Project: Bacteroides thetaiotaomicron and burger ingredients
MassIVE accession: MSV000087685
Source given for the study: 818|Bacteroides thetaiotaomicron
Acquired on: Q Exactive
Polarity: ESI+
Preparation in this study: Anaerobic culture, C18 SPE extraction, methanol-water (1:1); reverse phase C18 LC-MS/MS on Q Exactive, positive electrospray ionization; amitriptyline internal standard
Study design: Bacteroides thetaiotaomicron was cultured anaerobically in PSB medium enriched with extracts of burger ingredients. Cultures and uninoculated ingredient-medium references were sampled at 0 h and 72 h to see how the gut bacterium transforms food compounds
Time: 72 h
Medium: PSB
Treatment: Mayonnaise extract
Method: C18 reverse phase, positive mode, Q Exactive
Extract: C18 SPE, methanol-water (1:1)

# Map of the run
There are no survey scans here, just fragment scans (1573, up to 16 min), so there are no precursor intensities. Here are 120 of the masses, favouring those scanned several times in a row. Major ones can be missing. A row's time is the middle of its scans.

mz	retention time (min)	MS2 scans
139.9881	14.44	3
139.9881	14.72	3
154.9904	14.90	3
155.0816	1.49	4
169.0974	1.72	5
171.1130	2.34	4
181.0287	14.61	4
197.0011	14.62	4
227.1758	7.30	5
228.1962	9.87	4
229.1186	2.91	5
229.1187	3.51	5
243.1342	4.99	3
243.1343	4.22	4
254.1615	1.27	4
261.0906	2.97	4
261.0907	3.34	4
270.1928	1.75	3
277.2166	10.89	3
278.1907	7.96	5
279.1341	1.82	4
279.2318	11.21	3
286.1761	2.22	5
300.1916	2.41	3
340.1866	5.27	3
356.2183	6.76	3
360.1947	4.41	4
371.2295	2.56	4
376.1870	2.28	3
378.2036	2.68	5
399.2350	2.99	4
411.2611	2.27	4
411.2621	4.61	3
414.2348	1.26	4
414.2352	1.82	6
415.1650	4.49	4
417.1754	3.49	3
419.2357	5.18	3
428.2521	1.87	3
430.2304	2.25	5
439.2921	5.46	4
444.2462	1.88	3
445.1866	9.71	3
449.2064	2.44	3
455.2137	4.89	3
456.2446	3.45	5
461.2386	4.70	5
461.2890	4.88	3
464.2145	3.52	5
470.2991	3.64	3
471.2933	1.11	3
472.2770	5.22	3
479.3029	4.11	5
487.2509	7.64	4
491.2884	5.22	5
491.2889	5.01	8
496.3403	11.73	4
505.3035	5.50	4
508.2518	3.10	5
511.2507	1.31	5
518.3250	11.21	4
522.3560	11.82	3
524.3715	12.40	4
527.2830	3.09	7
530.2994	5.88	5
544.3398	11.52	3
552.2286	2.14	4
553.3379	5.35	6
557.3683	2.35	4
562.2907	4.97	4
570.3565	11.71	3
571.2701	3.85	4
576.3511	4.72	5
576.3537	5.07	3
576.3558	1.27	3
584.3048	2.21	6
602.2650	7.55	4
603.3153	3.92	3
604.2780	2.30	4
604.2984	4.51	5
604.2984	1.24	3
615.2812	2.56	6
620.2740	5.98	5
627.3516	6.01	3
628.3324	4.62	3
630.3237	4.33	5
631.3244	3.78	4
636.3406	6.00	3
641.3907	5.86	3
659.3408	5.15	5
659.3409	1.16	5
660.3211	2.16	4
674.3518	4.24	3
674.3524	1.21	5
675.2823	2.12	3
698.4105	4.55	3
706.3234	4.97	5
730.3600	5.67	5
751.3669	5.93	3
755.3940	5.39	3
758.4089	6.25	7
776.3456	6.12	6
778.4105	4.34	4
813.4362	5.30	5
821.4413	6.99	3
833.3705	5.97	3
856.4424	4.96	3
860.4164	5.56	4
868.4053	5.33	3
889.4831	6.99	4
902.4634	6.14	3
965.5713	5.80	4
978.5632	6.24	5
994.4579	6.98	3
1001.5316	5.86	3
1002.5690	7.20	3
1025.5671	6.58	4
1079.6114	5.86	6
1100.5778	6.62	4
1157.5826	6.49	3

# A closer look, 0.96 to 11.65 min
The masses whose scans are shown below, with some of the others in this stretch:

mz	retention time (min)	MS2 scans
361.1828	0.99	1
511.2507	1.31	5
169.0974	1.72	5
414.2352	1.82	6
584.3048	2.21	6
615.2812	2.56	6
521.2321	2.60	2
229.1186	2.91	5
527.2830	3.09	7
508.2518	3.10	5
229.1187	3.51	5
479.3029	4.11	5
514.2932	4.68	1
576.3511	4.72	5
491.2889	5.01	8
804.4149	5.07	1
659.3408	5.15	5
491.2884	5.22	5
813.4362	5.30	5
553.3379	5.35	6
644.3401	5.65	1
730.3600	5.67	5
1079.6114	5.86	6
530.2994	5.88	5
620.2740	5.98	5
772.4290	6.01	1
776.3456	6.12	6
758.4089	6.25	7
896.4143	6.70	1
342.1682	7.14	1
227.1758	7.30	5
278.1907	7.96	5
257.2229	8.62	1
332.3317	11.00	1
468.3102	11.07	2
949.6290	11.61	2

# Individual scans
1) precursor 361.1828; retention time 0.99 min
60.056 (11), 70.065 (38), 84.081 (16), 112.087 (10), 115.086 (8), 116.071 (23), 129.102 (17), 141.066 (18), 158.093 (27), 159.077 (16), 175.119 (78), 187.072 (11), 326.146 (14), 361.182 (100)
Ion C13H25N6O6+, likely [M+H]+ of C13H24N6O6; structure open. Estimated probability 0.96. Class: Polypeptides.
Peak assignments: 361.182: C13H25N6O6+ (precursor); 326.146: C13H20N5O5+ (H2O + NH3 lost); 187.072: C7H11N2O4+ (C6H14N4O2 lost); 175.119: C6H15N4O2+ (C7H10N2O4 lost); 159.077: C6H11N2O3+; 158.093: C6H12N3O2+; 141.066: C6H9N2O2+; 129.102: C6H13N2O+; 116.071: C5H10NO2+; 115.086: C5H11N2O+; 112.087: C5H10N3+; 84.081: C5H10N+; 70.065: C4H8N+
Candidates for C13H24N6O6 [M+H]+, with the chance of each: 0.48 GER, NCC(=O)NC(CCC(=O)O)C(=O)NC(CCCN=C(N)N)C(=O)O; 0.52 none of these

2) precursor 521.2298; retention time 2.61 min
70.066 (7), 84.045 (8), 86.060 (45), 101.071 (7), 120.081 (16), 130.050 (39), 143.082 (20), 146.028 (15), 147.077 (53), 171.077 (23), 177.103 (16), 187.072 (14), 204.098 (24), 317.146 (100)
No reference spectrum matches. No confident formula. By mass alone: 171.077 C7H11N2O3+, 147.077 C5H11N2O3+, 143.082 C6H11N2O2+, 130.050 C5H8NO3+, 120.081 C8H10N+, 101.071 C4H9N2O+, 86.060 C4H8NO+, 70.066 C4H8N+. Possible markers: 120.081 (phenylalanine immonium).

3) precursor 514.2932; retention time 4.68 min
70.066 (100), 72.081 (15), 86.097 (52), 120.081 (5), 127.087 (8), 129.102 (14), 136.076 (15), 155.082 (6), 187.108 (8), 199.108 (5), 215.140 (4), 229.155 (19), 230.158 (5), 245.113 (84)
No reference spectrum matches. No confident formula. By mass alone: 155.082 C7H11N2O2+, 136.076 C8H10NO+, 129.102 C6H13N2O+, 127.087 C6H11N2O+, 120.081 C8H10N+, 86.097 C5H12N+, 72.081 C4H10N+, 70.066 C4H8N+. Possible markers: 136.076 (tyrosine immonium), 86.097 (leucine or isoleucine immonium), 70.066 (proline immonium).

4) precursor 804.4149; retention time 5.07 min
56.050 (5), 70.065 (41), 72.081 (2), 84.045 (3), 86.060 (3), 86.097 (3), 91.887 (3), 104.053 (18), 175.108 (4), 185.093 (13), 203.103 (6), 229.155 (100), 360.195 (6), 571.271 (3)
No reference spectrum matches. No confident formula. By mass alone: 70.065 C4H8N+, 56.050 C3H6N+. Possible markers: 70.065 (proline immonium).

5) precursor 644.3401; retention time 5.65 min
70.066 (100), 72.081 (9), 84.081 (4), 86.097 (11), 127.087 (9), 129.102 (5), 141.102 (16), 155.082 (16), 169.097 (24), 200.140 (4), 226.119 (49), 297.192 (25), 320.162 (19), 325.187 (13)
The ion is C31H46N7O8+. Estimated probability 0.96. Class: Polypeptides.
Peak assignments: 325.187: C15H25N4O4+; 226.119: C10H16N3O3+; 169.097: C8H13N2O2+; 155.082: C7H11N2O2+; 141.102: C7H13N2O+; 129.102: C6H13N2O+; 127.087: C6H11N2O+; 86.097: C5H12N+; 72.081: C4H10N+; 70.066: C4H8N+

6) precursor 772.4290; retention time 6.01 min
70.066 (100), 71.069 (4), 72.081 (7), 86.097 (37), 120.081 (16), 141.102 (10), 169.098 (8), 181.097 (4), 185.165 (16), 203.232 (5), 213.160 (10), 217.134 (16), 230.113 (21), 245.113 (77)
The ion is C38H58N7O10+. Estimated probability 0.93. Class: Polypeptides.
Peak assignments: 245.113: C10H17N2O5+; 230.113: C9H16N3O4+; 217.134: C13H17N2O+; 213.160: C11H21N2O2+; 185.165: C10H21N2O+; 169.098: C8H13N2O2+; 141.102: C7H13N2O+; 120.081: C8H10N+; 86.097: C5H12N+; 72.081: C4H10N+; 70.066: C4H8N+

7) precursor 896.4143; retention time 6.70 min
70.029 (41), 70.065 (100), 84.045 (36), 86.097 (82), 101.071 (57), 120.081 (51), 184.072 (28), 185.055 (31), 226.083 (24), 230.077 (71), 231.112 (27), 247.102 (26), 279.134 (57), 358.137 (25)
Ion C42H58N9O13+, likely [M+H]+ of C42H57N9O13; structure open. Estimated probability 0.91. Class: Polypeptides.
Peak assignments: 279.134: C14H19N2O4+; 231.112: C13H15N2O2+; 230.077: C8H12N3O5+; 185.055: C7H9N2O4+; 184.072: C7H10N3O3+; 120.081: C8H10N+; 101.071: C4H9N2O+; 86.097: C5H12N+; 84.045: C4H6NO+; 70.065: C4H8N+; 70.029: C3H4NO+

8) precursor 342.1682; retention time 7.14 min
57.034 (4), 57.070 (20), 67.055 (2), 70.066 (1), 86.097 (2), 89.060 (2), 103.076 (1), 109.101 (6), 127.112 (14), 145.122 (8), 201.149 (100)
The ion is C13H29NO7P+. Estimated probability 0.99. Class: Glycerophospholipids.
Peak assignments: 201.149: C11H21O3+ (C2H8NO4P lost); 145.122: C8H17O2+ (C5H12NO5P lost); 127.112: C8H15O+; 109.101: C8H13+; 57.070: C4H9+

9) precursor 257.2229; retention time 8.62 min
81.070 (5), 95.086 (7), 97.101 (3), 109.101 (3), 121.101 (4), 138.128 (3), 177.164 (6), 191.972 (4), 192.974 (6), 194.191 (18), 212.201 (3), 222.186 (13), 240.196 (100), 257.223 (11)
Ion C14H29N2O2+, likely [M+H]+ of C14H28N2O2; structure open. Estimated probability 0.79. Class: Fatty Acyls.
Peak assignments: 257.223: C14H29N2O2+ (precursor); 240.196: C14H26NO2+ (NH3 lost); 222.186: C14H24NO+ (H2O + NH3 lost); 194.191: C13H24N+ (CH5NO2 lost); 177.164: C13H21+; 121.101: C9H13+; 95.086: C7H11+ (C7H18N2O2 lost); 81.070: C6H9+ (C8H20N2O2 lost)
Candidates, with the chance of each: 0.44 tetradecanediamide, NC(=O)CCCCCCCCCCCCC(N)=O as [M+H]+; 0.07 13-cyanotridecanoic acid, N#CCCCCCCCCCCCCC(=O)O as [M+NH4]+; 0.49 none of these

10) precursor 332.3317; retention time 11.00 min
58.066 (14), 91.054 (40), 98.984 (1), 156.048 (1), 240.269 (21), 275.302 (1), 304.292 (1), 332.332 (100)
The ion is C23H42N+. Estimated probability 1.00. Class: Benzene and substituted derivatives.
Peak assignments: 332.332: C23H42N+ (precursor); 240.269: C16H34N+ (C7H8 lost); 91.054: C7H7+; 58.066: C3H8N+

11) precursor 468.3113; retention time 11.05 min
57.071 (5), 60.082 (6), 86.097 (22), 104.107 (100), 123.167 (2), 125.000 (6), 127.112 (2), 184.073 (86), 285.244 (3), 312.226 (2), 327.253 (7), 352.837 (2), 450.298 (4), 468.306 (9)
The ion is C22H47NO7P+. Estimated probability 1.00. Class: Glycerophospholipids.
Peak assignments: 468.306: C22H47NO7P+ (precursor); 450.298: C22H45NO6P+ (H2O lost); 327.253: C19H35O4+; 184.073: C5H15NO4P+; 125.000: C2H6O4P+; 104.107: C5H14NO+; 86.097: C5H12N+; 60.082: C3H10N+; 57.071: C4H9+

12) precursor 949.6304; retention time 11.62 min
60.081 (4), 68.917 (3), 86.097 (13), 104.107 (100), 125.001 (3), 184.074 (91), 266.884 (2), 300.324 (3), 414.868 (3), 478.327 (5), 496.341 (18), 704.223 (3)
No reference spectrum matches. No confident formula. By mass alone: 104.107 C5H14NO+, 86.097 C5H12N+. Possible markers: 104.107 (choline).

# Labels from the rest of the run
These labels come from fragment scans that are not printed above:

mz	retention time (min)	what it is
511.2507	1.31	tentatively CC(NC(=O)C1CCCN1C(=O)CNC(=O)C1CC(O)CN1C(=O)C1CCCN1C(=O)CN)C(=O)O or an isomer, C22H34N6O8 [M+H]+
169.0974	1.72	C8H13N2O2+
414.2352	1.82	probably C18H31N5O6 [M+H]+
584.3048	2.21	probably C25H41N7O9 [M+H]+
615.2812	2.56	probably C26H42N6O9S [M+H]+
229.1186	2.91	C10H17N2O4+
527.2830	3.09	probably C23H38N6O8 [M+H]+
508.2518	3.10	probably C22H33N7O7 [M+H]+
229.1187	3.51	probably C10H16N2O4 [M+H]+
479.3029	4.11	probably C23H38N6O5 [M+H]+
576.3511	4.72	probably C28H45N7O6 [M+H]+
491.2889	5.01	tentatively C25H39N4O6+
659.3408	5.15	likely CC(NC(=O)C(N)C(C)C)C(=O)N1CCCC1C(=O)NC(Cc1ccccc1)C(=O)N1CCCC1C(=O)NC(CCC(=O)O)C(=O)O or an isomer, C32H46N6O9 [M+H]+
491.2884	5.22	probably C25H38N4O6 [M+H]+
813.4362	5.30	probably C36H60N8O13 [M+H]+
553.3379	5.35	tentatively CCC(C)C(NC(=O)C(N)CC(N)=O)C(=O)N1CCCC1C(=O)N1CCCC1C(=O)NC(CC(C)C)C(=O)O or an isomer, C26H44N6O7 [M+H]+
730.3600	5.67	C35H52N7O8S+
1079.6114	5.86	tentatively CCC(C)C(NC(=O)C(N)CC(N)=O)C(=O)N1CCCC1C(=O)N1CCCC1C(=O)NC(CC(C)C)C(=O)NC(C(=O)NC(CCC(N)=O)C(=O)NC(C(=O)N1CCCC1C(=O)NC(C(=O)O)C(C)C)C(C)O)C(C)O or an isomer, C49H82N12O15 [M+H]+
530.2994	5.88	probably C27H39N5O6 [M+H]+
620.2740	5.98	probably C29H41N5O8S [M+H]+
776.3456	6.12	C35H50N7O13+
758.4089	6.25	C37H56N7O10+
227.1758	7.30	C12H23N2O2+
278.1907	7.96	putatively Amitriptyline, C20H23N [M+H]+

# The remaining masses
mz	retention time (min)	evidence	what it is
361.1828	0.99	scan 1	probably C13H24N6O6 [M+H]+
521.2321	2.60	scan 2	unassigned
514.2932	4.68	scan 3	unassigned
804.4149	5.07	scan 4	unassigned
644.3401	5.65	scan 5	C31H46N7O8+
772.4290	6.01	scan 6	C38H58N7O10+
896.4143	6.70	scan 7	probably C42H57N9O13 [M+H]+
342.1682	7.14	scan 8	C13H29NO7P+
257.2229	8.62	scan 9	probably C14H28N2O2 [M+H]+
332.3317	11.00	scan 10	C23H42N+
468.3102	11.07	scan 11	C22H47NO7P+
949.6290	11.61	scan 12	unassigned